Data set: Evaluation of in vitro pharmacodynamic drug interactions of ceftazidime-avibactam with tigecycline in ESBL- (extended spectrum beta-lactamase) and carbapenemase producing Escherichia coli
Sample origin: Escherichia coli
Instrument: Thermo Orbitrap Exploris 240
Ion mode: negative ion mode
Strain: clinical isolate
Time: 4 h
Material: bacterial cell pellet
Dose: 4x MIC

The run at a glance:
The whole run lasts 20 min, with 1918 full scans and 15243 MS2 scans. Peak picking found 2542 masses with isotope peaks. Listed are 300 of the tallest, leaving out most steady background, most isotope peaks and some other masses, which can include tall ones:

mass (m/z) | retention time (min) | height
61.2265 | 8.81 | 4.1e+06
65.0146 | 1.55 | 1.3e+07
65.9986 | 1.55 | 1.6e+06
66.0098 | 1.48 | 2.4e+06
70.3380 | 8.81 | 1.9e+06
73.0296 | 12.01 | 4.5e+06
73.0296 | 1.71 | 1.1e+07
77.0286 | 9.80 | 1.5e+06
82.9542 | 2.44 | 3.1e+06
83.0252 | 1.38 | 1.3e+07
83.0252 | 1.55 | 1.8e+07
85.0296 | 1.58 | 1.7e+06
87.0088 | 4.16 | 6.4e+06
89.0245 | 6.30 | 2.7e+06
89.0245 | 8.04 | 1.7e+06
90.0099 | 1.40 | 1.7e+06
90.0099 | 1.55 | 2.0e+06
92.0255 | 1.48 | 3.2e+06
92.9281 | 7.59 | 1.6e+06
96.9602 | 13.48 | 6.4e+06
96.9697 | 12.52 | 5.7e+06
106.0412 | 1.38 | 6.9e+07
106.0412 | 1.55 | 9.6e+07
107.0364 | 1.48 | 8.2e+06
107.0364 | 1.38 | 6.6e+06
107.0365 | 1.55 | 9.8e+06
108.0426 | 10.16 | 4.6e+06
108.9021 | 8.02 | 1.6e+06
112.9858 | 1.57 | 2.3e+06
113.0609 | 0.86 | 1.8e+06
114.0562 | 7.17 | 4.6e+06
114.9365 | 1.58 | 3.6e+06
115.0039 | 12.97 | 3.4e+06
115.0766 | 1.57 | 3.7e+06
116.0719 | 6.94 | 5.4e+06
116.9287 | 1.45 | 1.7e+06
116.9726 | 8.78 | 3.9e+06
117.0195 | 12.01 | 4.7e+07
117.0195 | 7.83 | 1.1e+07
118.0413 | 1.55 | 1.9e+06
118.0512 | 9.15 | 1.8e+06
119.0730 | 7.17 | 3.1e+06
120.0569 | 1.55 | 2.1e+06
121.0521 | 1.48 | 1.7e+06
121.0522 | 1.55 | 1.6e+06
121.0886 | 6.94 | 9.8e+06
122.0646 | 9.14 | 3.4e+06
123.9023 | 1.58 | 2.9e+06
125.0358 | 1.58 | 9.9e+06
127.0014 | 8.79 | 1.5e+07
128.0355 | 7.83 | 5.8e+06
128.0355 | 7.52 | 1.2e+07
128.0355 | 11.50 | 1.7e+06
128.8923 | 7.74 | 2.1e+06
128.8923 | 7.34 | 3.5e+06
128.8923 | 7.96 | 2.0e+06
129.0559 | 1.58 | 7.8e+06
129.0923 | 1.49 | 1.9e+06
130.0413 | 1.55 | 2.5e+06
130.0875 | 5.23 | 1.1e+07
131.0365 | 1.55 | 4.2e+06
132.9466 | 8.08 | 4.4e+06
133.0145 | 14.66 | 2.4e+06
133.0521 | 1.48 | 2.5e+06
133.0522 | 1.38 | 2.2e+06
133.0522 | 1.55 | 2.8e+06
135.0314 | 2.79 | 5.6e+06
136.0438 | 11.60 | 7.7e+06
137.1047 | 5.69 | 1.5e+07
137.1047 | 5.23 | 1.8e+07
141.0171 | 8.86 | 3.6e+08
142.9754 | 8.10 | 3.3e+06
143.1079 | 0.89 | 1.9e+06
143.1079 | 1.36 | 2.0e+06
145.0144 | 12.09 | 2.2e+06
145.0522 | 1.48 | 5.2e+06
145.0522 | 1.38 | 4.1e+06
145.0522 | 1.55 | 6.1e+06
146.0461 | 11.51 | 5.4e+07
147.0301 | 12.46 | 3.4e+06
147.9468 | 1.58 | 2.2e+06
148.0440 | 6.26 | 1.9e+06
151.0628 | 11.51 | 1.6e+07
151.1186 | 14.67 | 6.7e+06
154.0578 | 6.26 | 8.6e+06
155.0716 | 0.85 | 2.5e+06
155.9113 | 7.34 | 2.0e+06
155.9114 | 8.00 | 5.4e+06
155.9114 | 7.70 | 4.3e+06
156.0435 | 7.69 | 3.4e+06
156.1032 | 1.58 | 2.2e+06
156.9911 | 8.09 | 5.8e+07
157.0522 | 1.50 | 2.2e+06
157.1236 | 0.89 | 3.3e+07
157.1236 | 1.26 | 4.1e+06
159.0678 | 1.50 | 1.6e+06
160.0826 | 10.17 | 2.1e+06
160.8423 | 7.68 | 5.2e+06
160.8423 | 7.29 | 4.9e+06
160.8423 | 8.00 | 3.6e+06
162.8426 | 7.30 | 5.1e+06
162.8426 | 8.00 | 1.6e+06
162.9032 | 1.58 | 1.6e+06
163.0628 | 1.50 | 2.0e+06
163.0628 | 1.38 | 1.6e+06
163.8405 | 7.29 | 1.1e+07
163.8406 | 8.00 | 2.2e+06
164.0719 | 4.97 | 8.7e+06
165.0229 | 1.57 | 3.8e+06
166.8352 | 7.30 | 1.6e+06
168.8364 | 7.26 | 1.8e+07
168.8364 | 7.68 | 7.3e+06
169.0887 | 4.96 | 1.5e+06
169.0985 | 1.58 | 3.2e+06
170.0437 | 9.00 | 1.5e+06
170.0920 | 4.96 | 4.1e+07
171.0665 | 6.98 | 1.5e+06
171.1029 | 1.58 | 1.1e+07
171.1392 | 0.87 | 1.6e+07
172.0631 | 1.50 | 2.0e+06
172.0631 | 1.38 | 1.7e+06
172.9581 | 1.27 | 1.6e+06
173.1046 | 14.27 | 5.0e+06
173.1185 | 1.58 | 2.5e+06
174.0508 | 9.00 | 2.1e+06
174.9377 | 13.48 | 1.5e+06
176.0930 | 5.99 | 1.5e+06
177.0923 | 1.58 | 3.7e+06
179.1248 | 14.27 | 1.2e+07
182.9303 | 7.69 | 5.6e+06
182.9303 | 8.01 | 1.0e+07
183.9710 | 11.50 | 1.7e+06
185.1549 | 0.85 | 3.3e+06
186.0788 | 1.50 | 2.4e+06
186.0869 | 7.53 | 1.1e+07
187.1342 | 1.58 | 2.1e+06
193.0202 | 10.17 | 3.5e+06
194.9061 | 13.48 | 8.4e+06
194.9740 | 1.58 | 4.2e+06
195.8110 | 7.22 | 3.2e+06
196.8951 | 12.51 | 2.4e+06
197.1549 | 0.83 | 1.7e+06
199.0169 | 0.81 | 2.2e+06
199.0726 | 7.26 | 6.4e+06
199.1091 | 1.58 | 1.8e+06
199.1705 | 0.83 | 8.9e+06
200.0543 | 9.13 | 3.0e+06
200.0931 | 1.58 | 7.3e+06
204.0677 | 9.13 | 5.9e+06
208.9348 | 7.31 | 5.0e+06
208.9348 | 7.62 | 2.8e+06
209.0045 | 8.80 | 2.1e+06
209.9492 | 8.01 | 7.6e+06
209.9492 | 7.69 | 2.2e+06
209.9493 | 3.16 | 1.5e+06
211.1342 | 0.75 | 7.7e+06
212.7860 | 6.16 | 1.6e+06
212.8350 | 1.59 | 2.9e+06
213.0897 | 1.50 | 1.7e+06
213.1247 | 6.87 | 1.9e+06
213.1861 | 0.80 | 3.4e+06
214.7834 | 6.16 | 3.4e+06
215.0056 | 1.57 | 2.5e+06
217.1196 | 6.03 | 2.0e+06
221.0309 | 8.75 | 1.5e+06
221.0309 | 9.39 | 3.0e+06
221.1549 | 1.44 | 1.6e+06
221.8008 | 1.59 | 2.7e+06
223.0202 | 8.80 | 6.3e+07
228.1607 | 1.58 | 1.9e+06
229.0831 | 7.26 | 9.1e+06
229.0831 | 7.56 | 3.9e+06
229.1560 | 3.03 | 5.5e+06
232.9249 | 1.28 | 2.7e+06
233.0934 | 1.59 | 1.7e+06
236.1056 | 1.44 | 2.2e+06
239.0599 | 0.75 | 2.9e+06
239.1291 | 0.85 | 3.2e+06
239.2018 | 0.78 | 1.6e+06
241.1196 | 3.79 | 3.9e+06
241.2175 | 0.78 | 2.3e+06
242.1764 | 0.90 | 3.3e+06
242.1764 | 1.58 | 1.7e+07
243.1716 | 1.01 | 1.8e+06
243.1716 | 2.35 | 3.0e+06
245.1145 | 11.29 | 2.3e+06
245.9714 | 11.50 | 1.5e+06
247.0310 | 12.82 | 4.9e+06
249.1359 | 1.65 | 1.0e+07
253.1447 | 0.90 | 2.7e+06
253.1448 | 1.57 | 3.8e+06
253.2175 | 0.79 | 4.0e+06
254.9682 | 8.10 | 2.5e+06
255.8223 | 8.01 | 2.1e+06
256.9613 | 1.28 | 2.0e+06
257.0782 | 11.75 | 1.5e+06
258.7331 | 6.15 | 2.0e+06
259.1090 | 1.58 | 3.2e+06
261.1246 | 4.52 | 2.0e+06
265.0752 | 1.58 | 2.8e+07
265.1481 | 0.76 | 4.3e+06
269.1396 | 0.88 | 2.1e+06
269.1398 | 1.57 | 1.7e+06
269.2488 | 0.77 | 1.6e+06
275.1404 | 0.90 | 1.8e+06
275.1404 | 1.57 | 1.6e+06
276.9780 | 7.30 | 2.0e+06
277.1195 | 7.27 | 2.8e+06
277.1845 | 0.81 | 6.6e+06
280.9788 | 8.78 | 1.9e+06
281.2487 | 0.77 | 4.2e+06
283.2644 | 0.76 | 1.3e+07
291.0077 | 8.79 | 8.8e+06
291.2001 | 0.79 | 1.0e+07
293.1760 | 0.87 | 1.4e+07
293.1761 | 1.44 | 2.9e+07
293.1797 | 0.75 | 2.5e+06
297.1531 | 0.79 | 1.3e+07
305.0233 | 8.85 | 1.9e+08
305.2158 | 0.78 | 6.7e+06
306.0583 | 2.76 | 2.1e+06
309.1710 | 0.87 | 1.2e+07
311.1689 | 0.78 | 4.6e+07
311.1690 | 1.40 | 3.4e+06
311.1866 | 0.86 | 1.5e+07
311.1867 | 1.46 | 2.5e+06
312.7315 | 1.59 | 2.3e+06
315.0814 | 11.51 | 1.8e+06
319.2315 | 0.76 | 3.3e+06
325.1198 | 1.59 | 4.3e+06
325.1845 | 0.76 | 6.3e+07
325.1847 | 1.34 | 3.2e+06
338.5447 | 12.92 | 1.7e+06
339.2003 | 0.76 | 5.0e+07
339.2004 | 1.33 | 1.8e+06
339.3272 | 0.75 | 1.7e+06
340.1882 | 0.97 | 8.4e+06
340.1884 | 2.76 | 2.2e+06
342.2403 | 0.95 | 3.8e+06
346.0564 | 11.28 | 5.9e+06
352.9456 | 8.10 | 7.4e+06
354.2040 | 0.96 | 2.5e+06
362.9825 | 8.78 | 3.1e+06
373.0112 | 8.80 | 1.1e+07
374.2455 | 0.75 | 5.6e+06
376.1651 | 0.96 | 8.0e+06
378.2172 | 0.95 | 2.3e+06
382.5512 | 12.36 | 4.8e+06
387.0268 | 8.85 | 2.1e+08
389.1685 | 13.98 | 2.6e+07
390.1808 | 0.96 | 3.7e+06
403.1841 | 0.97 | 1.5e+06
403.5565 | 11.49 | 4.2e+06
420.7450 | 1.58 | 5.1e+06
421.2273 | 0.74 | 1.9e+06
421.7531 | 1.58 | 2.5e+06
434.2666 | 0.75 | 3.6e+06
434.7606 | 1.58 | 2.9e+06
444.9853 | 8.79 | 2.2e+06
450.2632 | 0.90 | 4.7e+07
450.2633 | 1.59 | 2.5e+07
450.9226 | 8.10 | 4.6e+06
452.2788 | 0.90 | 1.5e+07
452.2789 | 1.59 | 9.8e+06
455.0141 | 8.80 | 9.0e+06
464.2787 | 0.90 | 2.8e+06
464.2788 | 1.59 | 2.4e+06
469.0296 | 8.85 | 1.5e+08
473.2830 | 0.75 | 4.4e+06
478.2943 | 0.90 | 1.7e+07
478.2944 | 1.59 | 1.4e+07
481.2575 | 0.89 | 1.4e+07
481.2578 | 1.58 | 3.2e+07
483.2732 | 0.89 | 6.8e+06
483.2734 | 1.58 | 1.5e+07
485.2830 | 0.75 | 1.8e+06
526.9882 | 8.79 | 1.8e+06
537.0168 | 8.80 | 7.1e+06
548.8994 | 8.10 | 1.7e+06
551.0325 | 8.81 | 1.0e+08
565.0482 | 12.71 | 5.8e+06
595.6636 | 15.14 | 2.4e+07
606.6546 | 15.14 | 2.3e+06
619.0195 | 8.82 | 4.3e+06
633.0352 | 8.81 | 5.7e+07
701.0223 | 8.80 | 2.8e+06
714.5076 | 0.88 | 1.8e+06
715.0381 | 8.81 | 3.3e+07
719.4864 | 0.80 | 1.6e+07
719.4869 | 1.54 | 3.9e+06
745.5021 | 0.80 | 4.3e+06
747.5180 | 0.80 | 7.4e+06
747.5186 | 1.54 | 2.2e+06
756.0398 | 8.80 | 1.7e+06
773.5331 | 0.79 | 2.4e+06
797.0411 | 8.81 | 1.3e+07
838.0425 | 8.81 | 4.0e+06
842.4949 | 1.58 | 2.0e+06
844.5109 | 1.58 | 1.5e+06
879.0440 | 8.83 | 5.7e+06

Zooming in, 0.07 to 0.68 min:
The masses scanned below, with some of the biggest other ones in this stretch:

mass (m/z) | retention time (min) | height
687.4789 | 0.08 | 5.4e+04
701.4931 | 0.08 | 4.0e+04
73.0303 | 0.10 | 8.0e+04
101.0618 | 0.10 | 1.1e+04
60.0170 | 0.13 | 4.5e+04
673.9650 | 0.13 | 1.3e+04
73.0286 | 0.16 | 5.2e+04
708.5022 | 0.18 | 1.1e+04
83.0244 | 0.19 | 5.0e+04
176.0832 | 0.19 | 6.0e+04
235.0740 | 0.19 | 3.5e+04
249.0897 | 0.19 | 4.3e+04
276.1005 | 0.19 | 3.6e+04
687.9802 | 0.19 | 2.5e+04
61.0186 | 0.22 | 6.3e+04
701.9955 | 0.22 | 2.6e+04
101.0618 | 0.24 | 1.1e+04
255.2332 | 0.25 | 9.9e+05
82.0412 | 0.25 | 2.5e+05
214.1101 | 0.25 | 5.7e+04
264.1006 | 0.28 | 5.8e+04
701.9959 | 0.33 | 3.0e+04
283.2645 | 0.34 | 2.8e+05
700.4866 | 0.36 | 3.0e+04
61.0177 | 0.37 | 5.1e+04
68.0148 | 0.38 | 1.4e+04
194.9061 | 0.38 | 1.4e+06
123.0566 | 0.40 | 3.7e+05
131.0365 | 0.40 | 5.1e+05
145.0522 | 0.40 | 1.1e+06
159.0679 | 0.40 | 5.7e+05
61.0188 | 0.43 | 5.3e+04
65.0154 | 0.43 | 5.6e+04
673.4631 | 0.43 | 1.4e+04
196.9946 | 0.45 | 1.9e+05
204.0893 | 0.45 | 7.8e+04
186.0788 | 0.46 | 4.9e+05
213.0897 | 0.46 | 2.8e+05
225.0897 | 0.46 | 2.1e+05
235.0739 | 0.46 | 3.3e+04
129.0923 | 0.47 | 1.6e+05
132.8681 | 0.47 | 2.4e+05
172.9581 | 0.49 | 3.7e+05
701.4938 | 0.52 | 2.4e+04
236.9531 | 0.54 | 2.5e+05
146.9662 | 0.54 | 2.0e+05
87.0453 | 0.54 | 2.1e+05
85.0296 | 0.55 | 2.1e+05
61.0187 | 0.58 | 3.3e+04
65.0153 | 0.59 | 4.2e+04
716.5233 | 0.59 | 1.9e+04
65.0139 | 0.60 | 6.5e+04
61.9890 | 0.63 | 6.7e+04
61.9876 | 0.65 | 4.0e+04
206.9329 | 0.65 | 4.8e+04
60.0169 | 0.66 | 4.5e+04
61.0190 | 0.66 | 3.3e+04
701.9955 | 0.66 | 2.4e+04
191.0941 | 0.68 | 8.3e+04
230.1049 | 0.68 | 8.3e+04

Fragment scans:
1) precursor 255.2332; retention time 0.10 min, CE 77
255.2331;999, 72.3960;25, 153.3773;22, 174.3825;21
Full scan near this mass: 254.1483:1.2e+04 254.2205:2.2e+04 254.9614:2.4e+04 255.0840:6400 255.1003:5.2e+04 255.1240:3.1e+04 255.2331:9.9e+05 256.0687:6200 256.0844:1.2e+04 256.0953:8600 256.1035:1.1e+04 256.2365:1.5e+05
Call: Ion formula C16H31O2-; adduct and structure open. A better scan would help confirm this.

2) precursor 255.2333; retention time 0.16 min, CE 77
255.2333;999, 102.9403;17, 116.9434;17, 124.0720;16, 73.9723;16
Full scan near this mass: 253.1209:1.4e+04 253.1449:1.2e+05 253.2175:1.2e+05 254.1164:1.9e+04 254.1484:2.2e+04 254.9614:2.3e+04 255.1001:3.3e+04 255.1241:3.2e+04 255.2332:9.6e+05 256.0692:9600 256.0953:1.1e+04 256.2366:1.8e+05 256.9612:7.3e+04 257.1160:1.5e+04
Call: Tentative composition C16H31O2-.

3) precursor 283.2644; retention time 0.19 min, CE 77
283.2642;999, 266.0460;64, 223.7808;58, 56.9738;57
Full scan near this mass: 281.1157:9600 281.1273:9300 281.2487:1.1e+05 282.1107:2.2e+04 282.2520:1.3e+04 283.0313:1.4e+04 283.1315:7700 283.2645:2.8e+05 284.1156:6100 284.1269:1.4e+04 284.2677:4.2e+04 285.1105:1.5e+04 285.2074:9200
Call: Ion formula C18H35O2-; adduct and structure open.

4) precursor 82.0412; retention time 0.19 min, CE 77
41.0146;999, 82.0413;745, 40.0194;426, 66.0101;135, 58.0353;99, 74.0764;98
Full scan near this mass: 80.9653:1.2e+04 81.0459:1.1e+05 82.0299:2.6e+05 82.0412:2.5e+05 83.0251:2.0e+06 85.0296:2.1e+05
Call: Ion formula C3H4N3-; adduct and structure open. Estimated probability 1.00.
Peak formulas, by exact mass: m/z 82.0413 C3H4N3- precursor; m/z 40.0194 C2H2N-

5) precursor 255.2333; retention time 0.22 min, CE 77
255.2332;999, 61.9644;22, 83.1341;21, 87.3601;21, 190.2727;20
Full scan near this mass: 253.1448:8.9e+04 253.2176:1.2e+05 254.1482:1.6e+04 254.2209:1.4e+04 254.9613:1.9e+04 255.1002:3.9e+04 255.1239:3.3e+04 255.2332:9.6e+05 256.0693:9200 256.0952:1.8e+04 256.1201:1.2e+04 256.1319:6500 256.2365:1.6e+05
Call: Ion formula C16H31O2-; adduct and structure open. A better scan would help confirm this.

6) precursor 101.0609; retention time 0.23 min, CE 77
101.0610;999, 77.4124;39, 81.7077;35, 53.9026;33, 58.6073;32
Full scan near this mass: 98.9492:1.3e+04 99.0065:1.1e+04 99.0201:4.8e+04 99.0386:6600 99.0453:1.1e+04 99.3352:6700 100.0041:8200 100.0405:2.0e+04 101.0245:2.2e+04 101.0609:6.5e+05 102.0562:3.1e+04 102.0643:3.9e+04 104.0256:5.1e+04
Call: Tentative composition C5H9O2-. A better scan would help confirm this.

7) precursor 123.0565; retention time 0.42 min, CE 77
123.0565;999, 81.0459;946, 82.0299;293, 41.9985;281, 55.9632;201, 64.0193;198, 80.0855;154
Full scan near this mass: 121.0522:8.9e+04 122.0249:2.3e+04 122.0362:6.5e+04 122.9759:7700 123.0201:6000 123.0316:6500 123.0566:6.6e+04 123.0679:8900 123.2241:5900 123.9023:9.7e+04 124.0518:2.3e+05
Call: Likely formula C6H8N2O ([M-H]-, ion C6H7N2O-). Estimated probability 0.97.
Ranked candidates for C6H8N2O [M-H]-: 0.14 2-methyl-4-methylidene-1H-pyrimidin-6-one, C=C1CC(=O)NC(C)=N1; 0.86 something else
Peak formulas, by exact mass: m/z 123.0565 C6H7N2O- precursor; m/z 82.0299 C4H4NO-; m/z 81.0459 C4H5N2-; m/z 64.0193 C4H2N-; m/z 41.9985 CNO-

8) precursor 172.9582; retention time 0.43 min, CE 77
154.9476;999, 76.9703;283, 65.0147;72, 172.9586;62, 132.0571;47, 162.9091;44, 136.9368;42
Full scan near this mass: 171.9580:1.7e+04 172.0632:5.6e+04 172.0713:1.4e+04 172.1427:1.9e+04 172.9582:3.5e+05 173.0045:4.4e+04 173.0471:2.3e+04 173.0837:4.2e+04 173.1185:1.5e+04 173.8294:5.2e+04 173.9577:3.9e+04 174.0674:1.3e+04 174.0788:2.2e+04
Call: Tentative composition C2H5O5S2-. A better scan would help confirm this. Estimated probability 0.70.
Peak formulas, by exact mass: m/z 172.9586 C2H5O5S2- precursor; m/z 154.9476 C2H3O4S2-; m/z 136.9368 C2HO3S2-; m/z 76.9703 CHO2S-

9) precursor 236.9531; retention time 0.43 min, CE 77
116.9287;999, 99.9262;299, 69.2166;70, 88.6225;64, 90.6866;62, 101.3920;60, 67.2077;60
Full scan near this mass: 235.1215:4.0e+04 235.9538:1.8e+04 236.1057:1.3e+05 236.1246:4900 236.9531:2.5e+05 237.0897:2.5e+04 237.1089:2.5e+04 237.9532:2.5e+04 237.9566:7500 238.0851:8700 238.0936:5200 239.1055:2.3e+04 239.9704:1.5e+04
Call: Reads as inorganic or metal-containing ion. A better scan would help confirm this. Estimated probability 0.78.

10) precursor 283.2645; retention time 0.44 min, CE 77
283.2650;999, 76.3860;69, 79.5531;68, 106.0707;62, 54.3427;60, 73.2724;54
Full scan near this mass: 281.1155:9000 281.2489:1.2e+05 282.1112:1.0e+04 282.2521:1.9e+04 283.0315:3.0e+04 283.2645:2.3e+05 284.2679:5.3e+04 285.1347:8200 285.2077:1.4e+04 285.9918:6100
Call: Ion formula C18H35O2-; adduct and structure open. A better scan would help confirm this.

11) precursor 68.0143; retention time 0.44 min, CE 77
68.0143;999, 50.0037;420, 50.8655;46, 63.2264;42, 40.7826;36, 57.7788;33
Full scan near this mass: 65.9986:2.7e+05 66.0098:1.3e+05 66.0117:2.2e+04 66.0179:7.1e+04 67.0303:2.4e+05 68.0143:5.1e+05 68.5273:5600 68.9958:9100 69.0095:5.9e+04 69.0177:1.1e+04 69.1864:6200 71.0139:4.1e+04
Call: Likely formula C3H3NO ([M-H]-, ion C3H2NO-). A better scan would help confirm this. Estimated probability 0.86.
Peak formulas, by exact mass: m/z 68.0143 C3H2NO- precursor; m/z 50.0037 C3N-

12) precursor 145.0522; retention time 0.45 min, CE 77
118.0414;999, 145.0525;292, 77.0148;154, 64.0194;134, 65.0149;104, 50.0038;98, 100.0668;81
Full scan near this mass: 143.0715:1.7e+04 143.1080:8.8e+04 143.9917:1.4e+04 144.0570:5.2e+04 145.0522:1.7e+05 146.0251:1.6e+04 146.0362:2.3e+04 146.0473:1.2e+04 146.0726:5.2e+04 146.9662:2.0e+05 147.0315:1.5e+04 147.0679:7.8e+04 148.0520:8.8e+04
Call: Likely formula C7H6N4 ([M-H]-, ion C7H5N4-). Estimated probability 0.99.
Peak formulas, by exact mass: m/z 145.0525 C7H5N4- precursor; m/z 118.0414 C6H4N3-; m/z 77.0148 C4HN2-; m/z 65.0149 C3HN2-; m/z 64.0194 C4H2N-; m/z 50.0038 C3N-

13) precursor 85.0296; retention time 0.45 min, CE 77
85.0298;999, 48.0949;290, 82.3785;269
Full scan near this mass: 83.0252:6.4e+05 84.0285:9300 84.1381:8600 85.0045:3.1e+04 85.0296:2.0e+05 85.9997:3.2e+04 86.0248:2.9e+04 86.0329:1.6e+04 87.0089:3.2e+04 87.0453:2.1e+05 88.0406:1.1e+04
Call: Ion formula C4H5O2-; adduct and structure open. A better scan would help confirm this.

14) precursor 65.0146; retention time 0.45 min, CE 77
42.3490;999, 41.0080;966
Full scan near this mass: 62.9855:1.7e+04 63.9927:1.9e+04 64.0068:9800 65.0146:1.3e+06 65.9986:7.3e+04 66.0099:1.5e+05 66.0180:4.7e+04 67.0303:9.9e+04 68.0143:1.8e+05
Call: Ion formula C3HN2-; adduct and structure open. May be an in-source fragment. Much of the strong signal is not assigned to this ion.

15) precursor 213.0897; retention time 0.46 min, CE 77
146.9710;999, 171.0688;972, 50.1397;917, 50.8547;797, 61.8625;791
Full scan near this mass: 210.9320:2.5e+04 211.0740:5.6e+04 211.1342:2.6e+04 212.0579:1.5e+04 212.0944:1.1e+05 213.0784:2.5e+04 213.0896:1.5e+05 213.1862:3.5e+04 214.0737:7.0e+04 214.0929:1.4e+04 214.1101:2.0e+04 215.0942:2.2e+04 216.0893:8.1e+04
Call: Ion formula C10H9N6-; adduct and structure open. A better scan would help confirm this. Much of the strong signal is not assigned to this ion.

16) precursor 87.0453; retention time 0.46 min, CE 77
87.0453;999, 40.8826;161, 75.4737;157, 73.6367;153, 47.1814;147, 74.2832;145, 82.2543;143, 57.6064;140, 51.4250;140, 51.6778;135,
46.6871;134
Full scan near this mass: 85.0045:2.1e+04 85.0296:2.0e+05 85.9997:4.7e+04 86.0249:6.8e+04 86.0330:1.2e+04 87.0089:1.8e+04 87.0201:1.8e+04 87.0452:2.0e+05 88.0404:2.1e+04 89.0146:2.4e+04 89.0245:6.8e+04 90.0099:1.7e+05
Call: Tentative composition C4H7O2-. A better scan would help confirm this. Much of the strong signal is not assigned to this ion.

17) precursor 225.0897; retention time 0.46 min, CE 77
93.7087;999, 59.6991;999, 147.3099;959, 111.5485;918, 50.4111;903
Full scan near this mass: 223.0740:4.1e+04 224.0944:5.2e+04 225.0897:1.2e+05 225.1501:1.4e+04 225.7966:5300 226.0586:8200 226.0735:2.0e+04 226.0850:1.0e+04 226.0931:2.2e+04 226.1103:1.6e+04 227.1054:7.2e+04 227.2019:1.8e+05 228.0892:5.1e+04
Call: Ion formula C11H9N6-; adduct and structure open. A better scan would help confirm this. Much of the strong signal is not assigned to this ion.

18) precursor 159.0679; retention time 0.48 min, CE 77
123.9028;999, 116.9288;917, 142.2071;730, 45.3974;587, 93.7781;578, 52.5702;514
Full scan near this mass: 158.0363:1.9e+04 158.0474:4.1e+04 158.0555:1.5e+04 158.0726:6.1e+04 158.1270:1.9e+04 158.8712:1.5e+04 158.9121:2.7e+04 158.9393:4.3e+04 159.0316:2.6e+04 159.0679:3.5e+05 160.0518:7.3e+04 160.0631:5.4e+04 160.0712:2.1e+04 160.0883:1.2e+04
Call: Ion formula C8H7N4-; adduct and structure open. A better scan would help confirm this. Much of the strong signal is not assigned to this ion.

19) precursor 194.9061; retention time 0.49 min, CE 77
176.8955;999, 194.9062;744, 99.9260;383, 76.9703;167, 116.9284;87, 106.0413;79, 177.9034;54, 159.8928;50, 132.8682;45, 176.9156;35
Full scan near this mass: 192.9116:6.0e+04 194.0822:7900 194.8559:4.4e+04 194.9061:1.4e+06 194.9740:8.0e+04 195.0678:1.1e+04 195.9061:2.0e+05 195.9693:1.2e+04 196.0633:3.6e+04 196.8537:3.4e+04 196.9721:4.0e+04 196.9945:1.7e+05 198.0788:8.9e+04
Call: Reads as inorganic or metal-containing ion. Estimated probability 0.80.

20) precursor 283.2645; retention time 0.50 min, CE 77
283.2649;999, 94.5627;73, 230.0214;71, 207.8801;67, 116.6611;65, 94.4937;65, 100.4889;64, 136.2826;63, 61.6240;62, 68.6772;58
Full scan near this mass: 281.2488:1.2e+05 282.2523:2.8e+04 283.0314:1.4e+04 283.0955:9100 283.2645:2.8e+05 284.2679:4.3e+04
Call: Ion formula C18H35O2-; adduct and structure open. A better scan would help confirm this.

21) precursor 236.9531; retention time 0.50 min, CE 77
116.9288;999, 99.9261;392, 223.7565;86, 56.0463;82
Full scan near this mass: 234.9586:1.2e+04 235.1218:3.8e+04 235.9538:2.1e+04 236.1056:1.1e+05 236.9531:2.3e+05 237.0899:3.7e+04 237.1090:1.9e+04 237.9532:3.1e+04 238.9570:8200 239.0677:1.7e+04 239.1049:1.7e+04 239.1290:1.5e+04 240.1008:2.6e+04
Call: Reads as inorganic or metal-containing ion. Estimated probability 0.65.

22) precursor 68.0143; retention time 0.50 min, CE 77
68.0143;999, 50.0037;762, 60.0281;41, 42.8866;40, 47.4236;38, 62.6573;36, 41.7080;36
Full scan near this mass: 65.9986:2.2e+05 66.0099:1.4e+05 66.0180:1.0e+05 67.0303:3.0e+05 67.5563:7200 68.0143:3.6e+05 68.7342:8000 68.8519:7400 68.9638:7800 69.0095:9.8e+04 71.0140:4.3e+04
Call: Likely formula C3H3NO ([M-H]-, ion C3H2NO-). A better scan would help confirm this. Estimated probability 0.85.
Peak formulas, by exact mass: m/z 68.0143 C3H2NO- precursor; m/z 50.0037 C3N-

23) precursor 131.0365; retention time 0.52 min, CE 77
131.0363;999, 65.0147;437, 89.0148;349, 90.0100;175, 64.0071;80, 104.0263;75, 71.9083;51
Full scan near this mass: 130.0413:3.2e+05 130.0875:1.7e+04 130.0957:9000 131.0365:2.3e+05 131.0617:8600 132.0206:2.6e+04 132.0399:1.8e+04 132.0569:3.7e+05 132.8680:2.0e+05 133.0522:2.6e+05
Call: Ion formula C6H3N4-; adduct and structure open. Estimated probability 1.00. Likely class: Organonitrogen compounds.
Peak formulas, by exact mass: m/z 131.0363 C6H3N4- precursor; m/z 90.0100 C4N3-; m/z 65.0147 C3HN2-; m/z 64.0071 C3N2-•

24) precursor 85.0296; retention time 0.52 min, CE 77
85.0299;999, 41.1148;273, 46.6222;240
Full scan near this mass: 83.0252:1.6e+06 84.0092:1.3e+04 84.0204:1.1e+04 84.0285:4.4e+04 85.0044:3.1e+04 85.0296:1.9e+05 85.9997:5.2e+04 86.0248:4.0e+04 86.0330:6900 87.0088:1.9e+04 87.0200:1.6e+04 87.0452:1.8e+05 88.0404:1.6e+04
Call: Tentative composition C4H5O2-. A better scan would help confirm this.

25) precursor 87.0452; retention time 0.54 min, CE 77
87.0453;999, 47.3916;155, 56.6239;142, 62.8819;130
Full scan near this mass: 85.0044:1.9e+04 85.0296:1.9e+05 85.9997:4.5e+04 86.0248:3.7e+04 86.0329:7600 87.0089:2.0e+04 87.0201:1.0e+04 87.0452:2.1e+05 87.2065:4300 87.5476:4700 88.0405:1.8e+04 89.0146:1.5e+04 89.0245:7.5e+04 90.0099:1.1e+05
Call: Tentative composition C4H7O2-. A better scan would help confirm this.

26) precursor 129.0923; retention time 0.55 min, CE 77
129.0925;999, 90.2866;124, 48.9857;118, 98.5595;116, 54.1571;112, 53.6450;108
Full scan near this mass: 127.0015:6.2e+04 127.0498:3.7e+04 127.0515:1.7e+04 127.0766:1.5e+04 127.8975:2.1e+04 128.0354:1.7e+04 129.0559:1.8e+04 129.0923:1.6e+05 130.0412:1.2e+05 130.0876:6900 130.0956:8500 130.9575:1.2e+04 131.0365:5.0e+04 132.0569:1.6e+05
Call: Ion formula C7H13O2-; adduct and structure open. A better scan would help confirm this.

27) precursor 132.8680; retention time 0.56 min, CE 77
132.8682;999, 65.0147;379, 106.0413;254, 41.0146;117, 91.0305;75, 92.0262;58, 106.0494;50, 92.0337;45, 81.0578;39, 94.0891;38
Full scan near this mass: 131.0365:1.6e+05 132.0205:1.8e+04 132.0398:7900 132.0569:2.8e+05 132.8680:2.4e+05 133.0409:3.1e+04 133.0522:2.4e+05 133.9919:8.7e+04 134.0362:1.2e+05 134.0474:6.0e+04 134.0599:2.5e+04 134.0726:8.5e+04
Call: No annotation. The spectrum may be mixed.

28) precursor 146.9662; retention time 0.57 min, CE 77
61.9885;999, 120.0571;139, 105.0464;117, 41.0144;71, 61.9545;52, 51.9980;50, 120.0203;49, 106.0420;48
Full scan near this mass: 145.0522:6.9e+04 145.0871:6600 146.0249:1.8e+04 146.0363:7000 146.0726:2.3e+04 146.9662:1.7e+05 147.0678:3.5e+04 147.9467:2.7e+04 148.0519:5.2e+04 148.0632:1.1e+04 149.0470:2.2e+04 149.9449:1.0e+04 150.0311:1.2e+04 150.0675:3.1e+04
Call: No confident match or formula.

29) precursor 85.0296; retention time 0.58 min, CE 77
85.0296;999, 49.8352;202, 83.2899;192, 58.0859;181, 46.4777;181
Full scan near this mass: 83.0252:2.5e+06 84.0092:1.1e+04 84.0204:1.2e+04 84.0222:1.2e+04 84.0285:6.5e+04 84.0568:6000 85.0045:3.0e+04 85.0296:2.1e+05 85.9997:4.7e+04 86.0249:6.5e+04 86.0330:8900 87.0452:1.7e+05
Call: Ion formula C4H5O2-; adduct and structure open. A better scan would help confirm this.

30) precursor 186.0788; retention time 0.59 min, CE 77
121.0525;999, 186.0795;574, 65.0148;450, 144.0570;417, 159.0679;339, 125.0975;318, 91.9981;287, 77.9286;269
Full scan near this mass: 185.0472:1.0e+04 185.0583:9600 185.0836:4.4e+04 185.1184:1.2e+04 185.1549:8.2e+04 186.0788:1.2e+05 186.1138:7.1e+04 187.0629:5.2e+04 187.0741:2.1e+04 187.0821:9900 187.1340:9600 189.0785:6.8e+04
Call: Likely formula C9H9N5 ([M-H]-, ion C9H8N5-). Estimated probability 0.92.
Peak formulas, by exact mass: m/z 186.0795 C9H8N5- precursor; m/z 159.0679 C8H7N4-; m/z 144.0570 C8H6N3-; m/z 121.0525 C5H5N4-; m/z 65.0148 C3HN2-

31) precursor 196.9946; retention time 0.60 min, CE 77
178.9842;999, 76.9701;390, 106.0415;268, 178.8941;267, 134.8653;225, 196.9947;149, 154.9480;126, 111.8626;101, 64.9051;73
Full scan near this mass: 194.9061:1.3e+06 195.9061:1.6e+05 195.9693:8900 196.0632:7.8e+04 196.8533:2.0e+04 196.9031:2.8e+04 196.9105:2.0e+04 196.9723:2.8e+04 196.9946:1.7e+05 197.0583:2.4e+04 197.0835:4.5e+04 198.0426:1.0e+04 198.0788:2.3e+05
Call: Reads as inorganic or metal-containing ion. A better scan would help confirm this. Estimated probability 0.78. The spectrum may be mixed.

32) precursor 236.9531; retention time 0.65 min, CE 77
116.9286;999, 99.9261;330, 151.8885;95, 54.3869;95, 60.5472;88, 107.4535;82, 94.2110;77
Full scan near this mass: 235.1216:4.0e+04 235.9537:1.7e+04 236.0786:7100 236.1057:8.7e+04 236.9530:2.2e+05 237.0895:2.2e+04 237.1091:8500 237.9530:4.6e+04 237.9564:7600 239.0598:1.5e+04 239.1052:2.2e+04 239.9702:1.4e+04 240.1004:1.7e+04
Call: Reads as inorganic or metal-containing ion. A better scan would help confirm this. Estimated probability 0.78.

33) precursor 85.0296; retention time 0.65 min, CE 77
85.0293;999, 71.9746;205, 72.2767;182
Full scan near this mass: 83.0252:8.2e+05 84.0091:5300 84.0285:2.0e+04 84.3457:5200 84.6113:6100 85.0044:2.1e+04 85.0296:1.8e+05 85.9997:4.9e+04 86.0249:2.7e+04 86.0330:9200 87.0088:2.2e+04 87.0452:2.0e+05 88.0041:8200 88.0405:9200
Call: Ion formula C4H5O2-; adduct and structure open. A better scan would help confirm this.

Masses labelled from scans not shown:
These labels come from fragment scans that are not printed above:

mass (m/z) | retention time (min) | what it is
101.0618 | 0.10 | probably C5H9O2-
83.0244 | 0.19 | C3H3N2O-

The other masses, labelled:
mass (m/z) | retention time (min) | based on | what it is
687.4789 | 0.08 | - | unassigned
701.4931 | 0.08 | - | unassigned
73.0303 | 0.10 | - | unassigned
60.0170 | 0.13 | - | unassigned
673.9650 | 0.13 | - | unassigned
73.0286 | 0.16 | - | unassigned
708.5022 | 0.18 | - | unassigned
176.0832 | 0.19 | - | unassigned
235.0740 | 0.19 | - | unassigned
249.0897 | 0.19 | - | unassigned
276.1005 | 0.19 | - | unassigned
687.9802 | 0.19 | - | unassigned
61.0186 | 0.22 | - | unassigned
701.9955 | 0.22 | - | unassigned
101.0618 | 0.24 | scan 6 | tentatively C5H9O2-
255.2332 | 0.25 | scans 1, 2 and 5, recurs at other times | probably C16H31O2- (perhaps background, or a peak's tail)
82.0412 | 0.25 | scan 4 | C3H4N3-
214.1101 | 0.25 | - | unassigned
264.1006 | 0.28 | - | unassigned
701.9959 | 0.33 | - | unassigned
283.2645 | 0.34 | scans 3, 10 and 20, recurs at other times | probably C18H35O2- (perhaps background, or a peak's tail)
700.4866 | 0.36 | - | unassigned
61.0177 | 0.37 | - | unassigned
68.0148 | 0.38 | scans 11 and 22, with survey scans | probably an isotope peak of 66.0098, and not the ion that its scan alone suggests
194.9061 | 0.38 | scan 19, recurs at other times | probably an inorganic or metal-containing ion (perhaps background, or a peak's tail)
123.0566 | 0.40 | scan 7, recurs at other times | probably C6H8N2O [M-H]- (perhaps background, or a peak's tail)
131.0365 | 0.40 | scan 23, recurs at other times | C6H3N4- (perhaps background, or a peak's tail)
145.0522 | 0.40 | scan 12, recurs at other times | probably C7H6N4 [M-H]- (perhaps background, or a peak's tail)
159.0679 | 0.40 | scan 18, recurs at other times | probably C8H7N4- (the spectrum may be mixed) (perhaps background, or a peak's tail)
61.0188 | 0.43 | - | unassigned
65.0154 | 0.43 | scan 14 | probably C3HN2- (the spectrum may be mixed)
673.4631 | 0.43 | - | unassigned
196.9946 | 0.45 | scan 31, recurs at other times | probably an inorganic or metal-containing ion (perhaps background, or a peak's tail)
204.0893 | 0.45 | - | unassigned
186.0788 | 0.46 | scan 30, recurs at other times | probably C9H9N5 [M-H]- (perhaps background, or a peak's tail)
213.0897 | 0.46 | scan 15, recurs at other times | probably C10H9N6- (the spectrum may be mixed) (perhaps background, or a peak's tail)
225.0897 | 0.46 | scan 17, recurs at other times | probably C11H9N6- (the spectrum may be mixed) (perhaps background, or a peak's tail)
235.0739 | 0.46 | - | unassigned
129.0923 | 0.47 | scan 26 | probably C7H13O2-
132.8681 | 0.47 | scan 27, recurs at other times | unassigned (perhaps background, or a peak's tail)
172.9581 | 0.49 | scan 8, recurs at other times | tentatively C2H5O5S2- (perhaps background, or a peak's tail)
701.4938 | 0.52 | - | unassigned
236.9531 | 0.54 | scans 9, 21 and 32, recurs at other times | probably an inorganic or metal-containing ion (perhaps background, or a peak's tail)
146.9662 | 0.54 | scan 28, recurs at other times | unassigned (perhaps background, or a peak's tail)
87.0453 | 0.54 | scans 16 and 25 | tentatively C4H7O2- (the spectrum may be mixed)
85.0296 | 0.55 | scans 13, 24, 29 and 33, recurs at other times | probably C4H5O2- (perhaps background, or a peak's tail)
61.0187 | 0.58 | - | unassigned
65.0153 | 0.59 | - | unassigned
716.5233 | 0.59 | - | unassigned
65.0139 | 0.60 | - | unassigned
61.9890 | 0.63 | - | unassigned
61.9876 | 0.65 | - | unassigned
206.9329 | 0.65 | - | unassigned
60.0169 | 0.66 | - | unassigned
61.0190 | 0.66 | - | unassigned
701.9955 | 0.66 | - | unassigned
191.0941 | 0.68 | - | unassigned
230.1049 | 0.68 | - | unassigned